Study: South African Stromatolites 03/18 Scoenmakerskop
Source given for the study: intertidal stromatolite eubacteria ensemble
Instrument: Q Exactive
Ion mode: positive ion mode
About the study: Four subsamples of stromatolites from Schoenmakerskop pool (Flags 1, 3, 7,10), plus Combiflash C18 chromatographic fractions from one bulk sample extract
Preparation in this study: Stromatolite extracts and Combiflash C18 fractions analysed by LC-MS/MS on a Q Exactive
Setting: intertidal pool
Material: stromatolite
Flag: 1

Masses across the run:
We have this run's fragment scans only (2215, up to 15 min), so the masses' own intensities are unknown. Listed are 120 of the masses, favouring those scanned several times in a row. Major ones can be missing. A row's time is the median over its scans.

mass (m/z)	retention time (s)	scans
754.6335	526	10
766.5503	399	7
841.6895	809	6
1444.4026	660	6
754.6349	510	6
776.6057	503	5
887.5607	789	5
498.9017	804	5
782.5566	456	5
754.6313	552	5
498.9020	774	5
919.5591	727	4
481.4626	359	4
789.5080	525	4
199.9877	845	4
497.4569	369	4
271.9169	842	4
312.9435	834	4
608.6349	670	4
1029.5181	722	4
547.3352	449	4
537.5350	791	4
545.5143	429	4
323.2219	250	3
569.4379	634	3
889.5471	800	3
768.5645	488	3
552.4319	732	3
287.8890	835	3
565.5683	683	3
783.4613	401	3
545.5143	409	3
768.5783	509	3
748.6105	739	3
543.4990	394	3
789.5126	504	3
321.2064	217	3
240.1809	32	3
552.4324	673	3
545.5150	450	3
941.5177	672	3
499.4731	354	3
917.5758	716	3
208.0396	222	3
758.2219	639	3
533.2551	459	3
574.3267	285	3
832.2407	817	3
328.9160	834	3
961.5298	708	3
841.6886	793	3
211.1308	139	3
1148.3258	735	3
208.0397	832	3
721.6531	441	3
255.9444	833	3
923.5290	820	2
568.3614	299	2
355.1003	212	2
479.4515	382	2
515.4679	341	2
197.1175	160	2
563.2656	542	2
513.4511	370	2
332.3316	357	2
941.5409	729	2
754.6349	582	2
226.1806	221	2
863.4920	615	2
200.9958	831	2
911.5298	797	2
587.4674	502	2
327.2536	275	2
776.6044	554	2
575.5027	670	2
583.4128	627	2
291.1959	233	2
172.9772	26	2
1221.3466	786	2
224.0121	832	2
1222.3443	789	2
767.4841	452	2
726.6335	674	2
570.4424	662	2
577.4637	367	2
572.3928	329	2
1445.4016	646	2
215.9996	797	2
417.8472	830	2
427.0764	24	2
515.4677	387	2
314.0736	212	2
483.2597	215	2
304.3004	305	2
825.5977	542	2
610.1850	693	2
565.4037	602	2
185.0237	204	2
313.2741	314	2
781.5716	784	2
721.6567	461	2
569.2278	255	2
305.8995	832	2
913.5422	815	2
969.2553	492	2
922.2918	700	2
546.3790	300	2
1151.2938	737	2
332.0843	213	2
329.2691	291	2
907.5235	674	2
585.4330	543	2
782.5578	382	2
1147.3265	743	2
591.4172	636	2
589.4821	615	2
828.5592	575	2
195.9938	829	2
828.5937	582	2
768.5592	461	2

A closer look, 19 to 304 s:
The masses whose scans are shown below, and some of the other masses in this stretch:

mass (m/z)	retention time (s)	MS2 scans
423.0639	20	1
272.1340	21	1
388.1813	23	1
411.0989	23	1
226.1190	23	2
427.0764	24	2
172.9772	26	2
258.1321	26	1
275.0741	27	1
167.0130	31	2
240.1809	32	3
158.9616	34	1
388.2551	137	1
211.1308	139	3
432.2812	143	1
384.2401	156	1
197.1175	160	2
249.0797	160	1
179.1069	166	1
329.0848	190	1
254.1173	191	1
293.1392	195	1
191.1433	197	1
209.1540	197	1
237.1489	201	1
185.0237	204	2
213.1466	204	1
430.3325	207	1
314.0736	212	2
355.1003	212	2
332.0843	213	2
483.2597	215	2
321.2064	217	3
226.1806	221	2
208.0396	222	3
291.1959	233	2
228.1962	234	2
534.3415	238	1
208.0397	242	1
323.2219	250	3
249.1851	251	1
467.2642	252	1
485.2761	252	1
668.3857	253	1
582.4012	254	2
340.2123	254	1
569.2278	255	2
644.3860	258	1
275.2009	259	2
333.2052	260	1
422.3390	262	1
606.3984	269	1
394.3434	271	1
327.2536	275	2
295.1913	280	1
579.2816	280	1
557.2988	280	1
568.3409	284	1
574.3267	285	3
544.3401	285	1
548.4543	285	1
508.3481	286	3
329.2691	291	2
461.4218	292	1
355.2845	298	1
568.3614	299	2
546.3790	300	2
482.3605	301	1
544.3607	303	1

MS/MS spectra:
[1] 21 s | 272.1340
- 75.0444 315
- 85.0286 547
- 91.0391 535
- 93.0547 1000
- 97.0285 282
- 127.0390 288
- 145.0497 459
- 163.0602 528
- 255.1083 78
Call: Tentatively 2-(alpha-galactosyl)glycerol, OCC(CO)OC1OC(CO)C(O)C(O)C1O or a related isomer (C9H18O8, [M+NH4]+). Confidence 0.60. Likely class: Glycerolipids.
Peaks:
- 75.0444 = C3H7O2+ (C6H15NO6 lost)
- 85.0286 = C4H5O2+
- 91.0391 = C3H7O3+ (C6H15NO5 lost)
- 93.0547 = C3H9O3+ (C6H13NO5 lost)
- 97.0285 = C5H5O2+
- 127.0390 = C6H7O3+
- 145.0497 = C6H9O4+
- 163.0602 = C6H11O5+
- 255.1083 = C9H19O8+ (NH3 lost)

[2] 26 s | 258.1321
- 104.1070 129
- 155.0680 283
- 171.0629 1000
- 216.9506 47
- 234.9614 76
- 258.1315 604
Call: Tentative composition C10H21NNaO5+. Confidence 0.63.
Peaks:
- 104.1070 = C5H14NO+ (C5H7NaO4 lost)
- 155.0680 = C6H12NaO3+ (C4H9NO2 lost)
- 171.0629 = C6H12NaO4+ (C4H9NO lost)
- 258.1315 = C10H21NNaO5+ (precursor)

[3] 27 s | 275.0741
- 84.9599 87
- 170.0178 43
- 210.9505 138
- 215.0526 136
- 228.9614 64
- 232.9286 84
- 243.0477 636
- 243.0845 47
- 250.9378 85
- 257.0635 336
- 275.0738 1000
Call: Neutral losses: H2O to 257.0635, CH4O to 243.0477, C2H4O2 to 215.0526. Ranked ion formulas (unconfirmed): C9H16NaO8+ 0.66; C15H15O3S+ 0.33. Top candidate: [M+Na]+ of C9H16O8. Under C9H16NaO8+: assigned product ions: 257.0635 C9H14NaO7+, 243.0477 C8H12NaO7+, 215.0526 C7H12NaO6+.

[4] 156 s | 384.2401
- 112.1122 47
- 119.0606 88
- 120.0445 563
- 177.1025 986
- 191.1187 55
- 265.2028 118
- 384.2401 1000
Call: Tentative composition C21H30N5O2+. Confidence 0.56.
Peaks:
- 112.1122 = C7H14N+
- 119.0606 = C7H7N2+
- 120.0445 = C7H6NO+
- 177.1025 = C10H13N2O+
- 191.1187 = C11H15N2O+ (C10H15N3O lost)
- 265.2028 = C14H25N4O+ (C7H5NO lost)
- 384.2401 = C21H30N5O2+ (precursor)
Structure candidates for C21H29N5O2 [M+H]+, most likely first:
- CN(CCCNC(=O)c1ccc(N)cc1)CCCNC(=O)c1ccc(N)cc1, p=0.13
- Cc1cccc(C(=O)NCCCCNCCCNC(=O)c2cccc(C)n2)n1, p=0.05
- CN(CCCNC(=O)Nc1ccccc1)CCCNC(=O)Nc1ccccc1, p=0.04
- other, p=0.78

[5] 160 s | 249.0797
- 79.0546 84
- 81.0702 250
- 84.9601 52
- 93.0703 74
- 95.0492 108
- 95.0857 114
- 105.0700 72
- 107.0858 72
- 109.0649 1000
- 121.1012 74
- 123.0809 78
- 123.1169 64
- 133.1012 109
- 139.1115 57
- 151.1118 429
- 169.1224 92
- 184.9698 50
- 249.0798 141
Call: Tentative composition C10H17O5S+. Confidence 0.60.
Peaks:
- 79.0546 = C6H7+ (C4H10O5S lost)
- 81.0702 = C6H9+ (C4H8O5S lost)
- 93.0703 = C7H9+ (C3H8O5S lost)
- 95.0492 = C6H7O+ (C4H10O4S lost)
- 95.0857 = C7H11+ (C3H6O5S lost)
- 105.0700 = C8H9+
- 107.0858 = C8H11+ (C2H6O5S lost)
- 109.0649 = C7H9O+ (C3H8O4S lost)
- 121.1012 = C9H13+ (CH4O5S lost)
- 123.0809 = C8H11O+ (C2H6O4S lost)
- 123.1169 = C9H15+ (CH2O5S lost)
- 133.1012 = C10H13+
- 139.1115 = C9H15O+ (CH2O4S lost)
- 151.1118 = C10H15O+ (H2O4S lost)
- 169.1224 = C10H17O2+ (SO3 lost)
- 249.0798 = C10H17O5S+ (precursor)

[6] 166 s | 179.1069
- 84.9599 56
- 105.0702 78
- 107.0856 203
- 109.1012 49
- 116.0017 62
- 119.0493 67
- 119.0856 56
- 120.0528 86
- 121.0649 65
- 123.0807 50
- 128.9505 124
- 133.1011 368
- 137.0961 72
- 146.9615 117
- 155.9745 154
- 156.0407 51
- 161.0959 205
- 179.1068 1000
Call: The ion is C11H15O2+. A better scan would help confirm this. Confidence 0.98.
Peaks:
- 105.0702 = C8H9+ (C3H6O2 lost)
- 107.0856 = C8H11+ (C3H4O2 lost)
- 109.1012 = C8H13+ (C3H2O2 lost)
- 119.0493 = C8H7O+ (C3H8O lost)
- 119.0856 = C9H11+ (C2H4O2 lost)
- 121.0649 = C8H9O+ (C3H6O lost)
- 123.0807 = C8H11O+ (C3H4O lost)
- 133.1011 = C10H13+ (CH2O2 lost)
- 137.0961 = C9H13O+ (C2H2O lost)
- 161.0959 = C11H13O+ (H2O lost)
- 179.1068 = C11H15O2+ (precursor)
Structure candidates, most likely first:
- Loliolide, CC1(C)CC(O)CC2(C)OC(=O)C=C12 as [M+H-H2O]+, p=0.10
- 4a,7-dimethyl-6,8a-dihydro-5H-chromen-2-one, CC1=CC2OC(=O)C=CC2(C)CC1 as [M+H]+, p=0.03
- other, p=0.87

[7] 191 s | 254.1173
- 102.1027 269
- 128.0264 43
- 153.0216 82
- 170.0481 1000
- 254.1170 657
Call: [M+H]+ of C11H16ClN5; best candidate, uncertain: Proguanil, CC(C)NC(=N)NC(N)=Nc1ccc(Cl)cc1. Confidence 0.69.
Peaks:
- 102.1027 = C4H12N3+ (C7H5ClN2 lost)
- 128.0264 = C6H7ClN+ (C5H10N4 lost)
- 153.0216 = C7H6ClN2+ (C4H11N3 lost)
- 170.0481 = C7H9ClN3+ (C4H8N2 lost)
- 254.1170 = C11H17ClN5+ (precursor)
Structure candidates for C11H16ClN5 [M+H]+, most likely first:
- Proguanil, CC(C)NC(=N)NC(N)=Nc1ccc(Cl)cc1, p=0.69
- other, p=0.31

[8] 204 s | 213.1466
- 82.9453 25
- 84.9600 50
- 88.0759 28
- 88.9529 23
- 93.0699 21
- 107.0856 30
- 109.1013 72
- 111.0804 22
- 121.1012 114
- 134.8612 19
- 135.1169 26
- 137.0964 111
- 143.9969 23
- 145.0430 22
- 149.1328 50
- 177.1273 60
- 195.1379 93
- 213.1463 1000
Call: Small ions: 137.0964 C9H13O+, 135.1169 C10H15+, 121.1012 C9H13+, 111.0804 C7H11O+, 107.0856 C8H11+, 93.0699 C7H9+.

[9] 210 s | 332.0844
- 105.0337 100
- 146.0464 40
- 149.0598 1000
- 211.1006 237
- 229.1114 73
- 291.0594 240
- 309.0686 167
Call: Ranked ion formulas (unconfirmed): C18H16ClFNO2+ 0.44.

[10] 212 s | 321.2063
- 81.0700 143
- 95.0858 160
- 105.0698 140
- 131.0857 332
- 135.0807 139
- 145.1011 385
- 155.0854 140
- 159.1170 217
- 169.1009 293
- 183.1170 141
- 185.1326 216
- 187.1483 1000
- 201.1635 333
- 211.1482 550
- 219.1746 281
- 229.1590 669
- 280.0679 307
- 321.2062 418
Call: Ion C19H29O4+, likely [M+H]+ of C19H28O4; structure open. Confidence 0.78.
Peaks:
- 81.0700 = C6H9+
- 95.0858 = C7H11+
- 105.0698 = C8H9+
- 131.0857 = C10H11+ (C9H18O4 lost)
- 135.0807 = C9H11O+ (C10H18O3 lost)
- 145.1011 = C11H13+ (C8H16O4 lost)
- 155.0854 = C12H11+
- 159.1170 = C12H15+ (C7H14O4 lost)
- 169.1009 = C13H13+
- 185.1326 = C14H17+ (C5H12O4 lost)
- 187.1483 = C14H19+ (C5H10O4 lost)
- 201.1635 = C15H21+ (C4H8O4 lost)
- 211.1482 = C16H19+
- 219.1746 = C15H23O+ (C4H6O3 lost)
- 229.1590 = C16H21O+ (C3H8O3 lost)
- 321.2062 = C19H29O4+ (precursor)

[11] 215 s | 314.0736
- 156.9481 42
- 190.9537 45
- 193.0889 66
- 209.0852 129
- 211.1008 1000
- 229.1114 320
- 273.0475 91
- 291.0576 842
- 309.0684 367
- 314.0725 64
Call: Likely calcium adduct ion: CaC12H20NO4S+. Confidence 0.52.

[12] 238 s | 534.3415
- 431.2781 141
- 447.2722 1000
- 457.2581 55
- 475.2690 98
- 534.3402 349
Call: Ranked ion formulas (unconfirmed): C28H49NNaO7+ 0.18.

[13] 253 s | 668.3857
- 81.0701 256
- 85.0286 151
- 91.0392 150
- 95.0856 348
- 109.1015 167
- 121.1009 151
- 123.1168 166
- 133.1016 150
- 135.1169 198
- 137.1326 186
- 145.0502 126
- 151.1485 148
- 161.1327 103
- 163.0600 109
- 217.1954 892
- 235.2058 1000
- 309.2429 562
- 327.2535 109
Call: Tentative composition C31H58NO14+.
Peaks:
- 81.0701 = C6H9+
- 85.0286 = C4H5O2+
- 91.0392 = C3H7O3+
- 95.0856 = C7H11+
- 109.1015 = C8H13+
- 121.1009 = C9H13+
- 123.1168 = C9H15+
- 133.1016 = C10H13+
- 135.1169 = C10H15+
- 137.1326 = C10H17+
- 145.0502 = C6H9O4+
- 151.1485 = C11H19+
- 161.1327 = C12H17+
- 163.0600 = C6H11O5+
- 217.1954 = C16H25+
- 235.2058 = C16H27O+
- 309.2429 = C19H33O3+
- 327.2535 = C19H35O4+

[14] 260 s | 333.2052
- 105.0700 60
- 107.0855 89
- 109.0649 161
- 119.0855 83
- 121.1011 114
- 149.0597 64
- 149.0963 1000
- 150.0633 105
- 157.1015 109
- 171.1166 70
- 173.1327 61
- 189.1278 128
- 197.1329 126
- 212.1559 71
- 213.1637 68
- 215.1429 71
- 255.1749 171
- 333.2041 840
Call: Small ions: 173.1327 C13H17+, 171.1166 C13H15+, 157.1015 C12H13+, 149.0963 C10H13O+, 121.1011 C9H13+, 119.0855 C9H11+, 109.0649 C7H9O+, 107.0855 C8H11+, 105.0700 C8H9+. Ranked ion formulas (unconfirmed): C20H29O4+ 0.39. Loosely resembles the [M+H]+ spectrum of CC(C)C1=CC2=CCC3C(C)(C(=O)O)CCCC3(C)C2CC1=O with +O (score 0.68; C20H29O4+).

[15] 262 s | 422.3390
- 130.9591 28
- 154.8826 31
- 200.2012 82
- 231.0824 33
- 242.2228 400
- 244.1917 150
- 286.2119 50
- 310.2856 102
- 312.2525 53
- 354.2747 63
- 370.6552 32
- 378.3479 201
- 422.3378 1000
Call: Neutral losses: CO2 to 378.3479. Ranked ion formulas (unconfirmed): C24H44N3O3+ 0.52. Top candidate: [M+H]+ of C24H43N3O3. Under C24H44N3O3+: peaks explained: 378.3479 C23H44N3O+, 354.2747 C19H36N3O3+, 312.2525 C18H34NO3+, 310.2856 C18H36N3O+, 286.2119 C14H28N3O3+, 244.1917 C13H26NO3+, 242.2228 C13H28N3O+, 200.2012 C12H26NO+.

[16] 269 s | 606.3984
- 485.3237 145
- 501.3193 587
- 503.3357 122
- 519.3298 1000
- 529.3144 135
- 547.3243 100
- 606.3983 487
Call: Neutral losses: C3H9N to 547.3243. Ranked ion formulas (unconfirmed): C32H57NNaO8+ 0.30.

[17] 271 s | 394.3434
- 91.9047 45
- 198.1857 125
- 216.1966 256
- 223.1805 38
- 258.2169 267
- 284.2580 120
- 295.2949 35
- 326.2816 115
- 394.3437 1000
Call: Tentative composition C23H44N3O2+. Confidence 0.51.
Peaks:
- 198.1857 = C12H24NO+ (C11H20N2O lost)
- 216.1966 = C12H26NO2+ (C11H18N2 lost)
- 223.1805 = C13H23N2O+ (C10H21NO lost)
- 258.2169 = C13H28N3O2+ (C10H16 lost)
- 284.2580 = C17H34NO2+ (C6H10N2 lost)
- 326.2816 = C18H36N3O2+ (C5H8 lost)
- 394.3437 = C23H44N3O2+ (precursor)

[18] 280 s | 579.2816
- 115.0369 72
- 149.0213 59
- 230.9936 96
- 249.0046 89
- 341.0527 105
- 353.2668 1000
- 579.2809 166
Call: Likely the lipid SQMG 16:0 (C25H48O11S, [M+Na]+). Confidence 0.88.
Peaks:
- 115.0369 = C3H8NaO3+
- 249.0046 = C6H10NaO7S+
- 353.2668 = C19H38NaO4+
- 579.2809 = C25H48NaO11S+ (precursor)

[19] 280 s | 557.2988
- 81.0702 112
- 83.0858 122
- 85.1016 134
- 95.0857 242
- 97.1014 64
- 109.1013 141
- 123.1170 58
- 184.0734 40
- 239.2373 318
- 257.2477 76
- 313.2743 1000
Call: Elutes with scan 18, and together they fit one molecule, C25H48O11S, as [M+Na]+ there and [M+H]+ here. Tentatively the lipid SQMG 16:0 (C25H48O11S, [M+H]+). Confidence 0.64.
Peaks:
- 81.0702 = C6H9+
- 83.0858 = C6H11+
- 85.1016 = C6H13+
- 95.0857 = C7H11+
- 97.1014 = C7H13+
- 109.1013 = C8H13+
- 123.1170 = C9H15+
- 239.2373 = C16H31O+
- 257.2477 = C16H33O2+
- 313.2743 = C19H37O3+

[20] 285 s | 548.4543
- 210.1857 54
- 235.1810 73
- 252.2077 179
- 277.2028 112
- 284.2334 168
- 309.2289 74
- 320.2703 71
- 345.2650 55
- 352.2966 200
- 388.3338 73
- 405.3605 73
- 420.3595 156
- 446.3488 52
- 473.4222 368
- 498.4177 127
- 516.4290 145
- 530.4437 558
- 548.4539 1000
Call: Ion C31H58N5O3+, likely [M+H]+ of C31H57N5O3; structure open. Confidence 0.83.
Peaks:
- 210.1857 = C13H24NO+
- 235.1810 = C14H23N2O+
- 252.2077 = C14H26N3O+
- 277.2028 = C15H25N4O+
- 284.2334 = C15H30N3O2+
- 309.2289 = C16H29N4O2+
- 320.2703 = C19H34N3O+
- 345.2650 = C20H33N4O+
- 352.2966 = C20H38N3O2+ (C11H20N2O lost)
- 388.3338 = C24H42N3O+ (C7H16N2O2 lost)
- 420.3595 = C25H46N3O2+ (C6H12N2O lost)
- 446.3488 = C25H44N5O2+ (C6H14O lost)
- 473.4222 = C29H53N4O+ (C2H5NO2 lost)
- 498.4177 = C30H52N5O+
- 516.4290 = C30H54N5O2+ (CH4O lost)
- 530.4437 = C31H56N5O2+ (H2O lost)
- 548.4539 = C31H58N5O3+ (precursor)

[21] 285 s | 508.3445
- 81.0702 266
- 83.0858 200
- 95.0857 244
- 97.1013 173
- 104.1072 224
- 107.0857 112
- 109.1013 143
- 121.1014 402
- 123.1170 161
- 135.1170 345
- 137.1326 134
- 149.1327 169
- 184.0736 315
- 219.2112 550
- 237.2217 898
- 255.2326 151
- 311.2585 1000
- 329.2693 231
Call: Ranked ion formulas (unconfirmed): C32H46NO4+ 0.57; C29H50NO4S+ 0.23. Under C32H46NO4+: assigned product ions: 329.2693 C19H37O4+, 311.2585 C19H35O3+, 255.2326 C16H31O2+, 237.2217 C16H29O+, 219.2112 C16H27+, 149.1327 C11H17+, 137.1326 C10H17+, 135.1170 C10H15+, 123.1170 C9H15+, 121.1014 C9H13+, 109.1013 C8H13+, 107.0857 C8H11+, 104.1072 C5H14NO+, 97.1013 C7H13+, 95.0857 C7H11+, 83.0858 C6H11+, 81.0702 C6H9+.

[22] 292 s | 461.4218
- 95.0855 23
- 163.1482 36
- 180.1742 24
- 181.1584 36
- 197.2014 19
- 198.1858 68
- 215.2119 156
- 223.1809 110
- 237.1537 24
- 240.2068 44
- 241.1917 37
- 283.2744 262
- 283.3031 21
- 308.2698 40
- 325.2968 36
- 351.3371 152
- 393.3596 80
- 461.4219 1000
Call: Neutral losses: C5H8 to 393.3596. Small ions: 163.1482 C12H19+, 95.0855 C7H11+. Ranked ion formulas (unconfirmed): C28H53N4O+ 0.40.

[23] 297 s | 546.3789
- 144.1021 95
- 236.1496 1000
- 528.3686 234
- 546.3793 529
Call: Fragments are those of a lyso-DGTS or lyso-DGTA betaine lipid. Mass fits LDGTS 22:6, C32H51NO6, as [M+H]+.
Peaks:
- 144.1021 = C7H14NO2+
- 236.1496 = C10H22NO5+
- 528.3686 = C32H50NO5+ (H2O lost)
- 546.3793 = C32H52NO6+ (precursor)

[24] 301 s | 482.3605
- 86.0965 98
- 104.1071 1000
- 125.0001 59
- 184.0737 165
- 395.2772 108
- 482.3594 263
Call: Likely the lipid LPC O-16:0 (C24H52NO6P, [M+H]+). Confidence 0.83.
Peaks:
- 86.0965 = C5H12N+
- 104.1071 = C5H14NO+
- 125.0001 = C2H6O4P+
- 184.0737 = C5H15NO4P+
- 482.3594 = C24H53NO6P+ (precursor)

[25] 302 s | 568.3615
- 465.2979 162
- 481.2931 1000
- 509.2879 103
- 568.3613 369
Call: Appears at about the same time as scan 23, and the two masses fit one molecule, C32H51NO6, as [M+H]+ there and [M+Na]+ here. Likely the lipid LDGTS 22:6 (C32H51NO6, [M+Na]+). This ion alone may not settle the call. Confidence 0.74.
Peaks:
- 465.2979 = C28H42NaO4+ (C4H9NO2 lost)
- 481.2931 = C28H42NaO5+ (C4H9NO lost)
- 509.2879 = C29H42NaO6+ (C3H9N lost)
- 568.3613 = C32H51NNaO6+ (precursor)

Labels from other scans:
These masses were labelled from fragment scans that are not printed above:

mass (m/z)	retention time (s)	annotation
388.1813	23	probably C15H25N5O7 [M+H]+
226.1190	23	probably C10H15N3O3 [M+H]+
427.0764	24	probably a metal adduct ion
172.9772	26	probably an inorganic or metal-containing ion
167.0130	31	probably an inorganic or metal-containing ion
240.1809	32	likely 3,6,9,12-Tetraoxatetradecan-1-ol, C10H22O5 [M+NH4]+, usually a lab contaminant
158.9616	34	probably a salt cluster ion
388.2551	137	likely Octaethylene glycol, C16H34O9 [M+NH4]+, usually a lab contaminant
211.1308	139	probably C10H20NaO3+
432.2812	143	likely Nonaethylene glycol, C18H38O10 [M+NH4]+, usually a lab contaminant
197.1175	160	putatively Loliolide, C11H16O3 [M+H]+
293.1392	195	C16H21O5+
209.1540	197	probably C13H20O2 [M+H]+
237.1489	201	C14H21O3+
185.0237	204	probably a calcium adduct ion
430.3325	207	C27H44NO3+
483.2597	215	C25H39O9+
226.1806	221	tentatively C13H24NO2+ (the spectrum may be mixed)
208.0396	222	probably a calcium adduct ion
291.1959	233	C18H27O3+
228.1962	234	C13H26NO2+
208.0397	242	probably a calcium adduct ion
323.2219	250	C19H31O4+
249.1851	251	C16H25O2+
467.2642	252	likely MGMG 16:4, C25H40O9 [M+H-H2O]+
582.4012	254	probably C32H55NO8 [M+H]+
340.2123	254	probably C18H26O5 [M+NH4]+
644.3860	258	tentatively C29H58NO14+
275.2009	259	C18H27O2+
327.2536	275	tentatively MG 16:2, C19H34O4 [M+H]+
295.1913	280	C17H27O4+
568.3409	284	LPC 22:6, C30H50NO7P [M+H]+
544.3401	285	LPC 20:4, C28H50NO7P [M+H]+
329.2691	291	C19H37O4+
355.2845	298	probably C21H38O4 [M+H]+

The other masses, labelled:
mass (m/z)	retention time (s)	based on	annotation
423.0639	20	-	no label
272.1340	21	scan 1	tentatively 2-(alpha-galactosyl)glycerol or an isomer, C9H18O8 [M+NH4]+
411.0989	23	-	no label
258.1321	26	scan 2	tentatively C10H21NNaO5+
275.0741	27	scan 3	no label
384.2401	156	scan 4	tentatively C21H30N5O2+
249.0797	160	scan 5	tentatively C10H17O5S+
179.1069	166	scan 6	probably C11H15O2+
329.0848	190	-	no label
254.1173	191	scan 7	tentatively Proguanil, C11H16ClN5 [M+H]+
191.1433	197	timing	probably [M+H-H2O]+ of the molecule that gives 209.1540 (C13H20O2)
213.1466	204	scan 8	no label
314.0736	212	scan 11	probably a calcium adduct ion
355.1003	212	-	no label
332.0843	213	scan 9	no label
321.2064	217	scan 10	probably C19H28O4 [M+H]+
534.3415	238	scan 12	no label
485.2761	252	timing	probably [M+H]+ of the molecule that gives 467.2642 (likely MGMG 16:4)
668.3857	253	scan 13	tentatively C31H58NO14+
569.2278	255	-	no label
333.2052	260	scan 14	no label
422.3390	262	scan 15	no label
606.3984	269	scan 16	no label
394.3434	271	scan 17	tentatively C23H44N3O2+
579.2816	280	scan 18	likely SQMG 16:0, C25H48O11S [M+Na]+
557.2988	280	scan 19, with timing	probably [M+H]+ of the molecule that gives 579.2816 (likely SQMG 16:0)
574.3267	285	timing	probably [M+NH4]+ of the molecule that gives 579.2816 (likely SQMG 16:0)
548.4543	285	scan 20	probably C31H57N5O3 [M+H]+
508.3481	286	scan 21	no label
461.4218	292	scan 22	no label
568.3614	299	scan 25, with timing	probably [M+Na]+ of the molecule that gives 546.3790 (LDGTS 22:6)
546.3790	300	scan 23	LDGTS 22:6, C32H51NO6 [M+H]+
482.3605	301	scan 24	likely LPC O-16:0, C24H52NO6P [M+H]+
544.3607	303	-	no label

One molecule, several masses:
- At 197 s, 2 masses probably come from one molecule, C13H20O2: 209.1540 [M+H]+ and 191.1433 [M+H-H2O]+.
- At 252 s, 2 masses probably come from one molecule, likely MGMG 16:4 (C25H40O9): 467.2642 [M+H-H2O]+ and 485.2761 [M+H]+.
- At 280 s, 3 masses probably come from one molecule, likely SQMG 16:0 (C25H48O11S): 579.2816 [M+Na]+, 557.2988 [M+H]+ and 574.3267 [M+NH4]+.
- At 300 s, 2 masses probably come from one molecule, LDGTS 22:6 (C32H51NO6): 546.3790 [M+H]+ and 568.3614 [M+Na]+.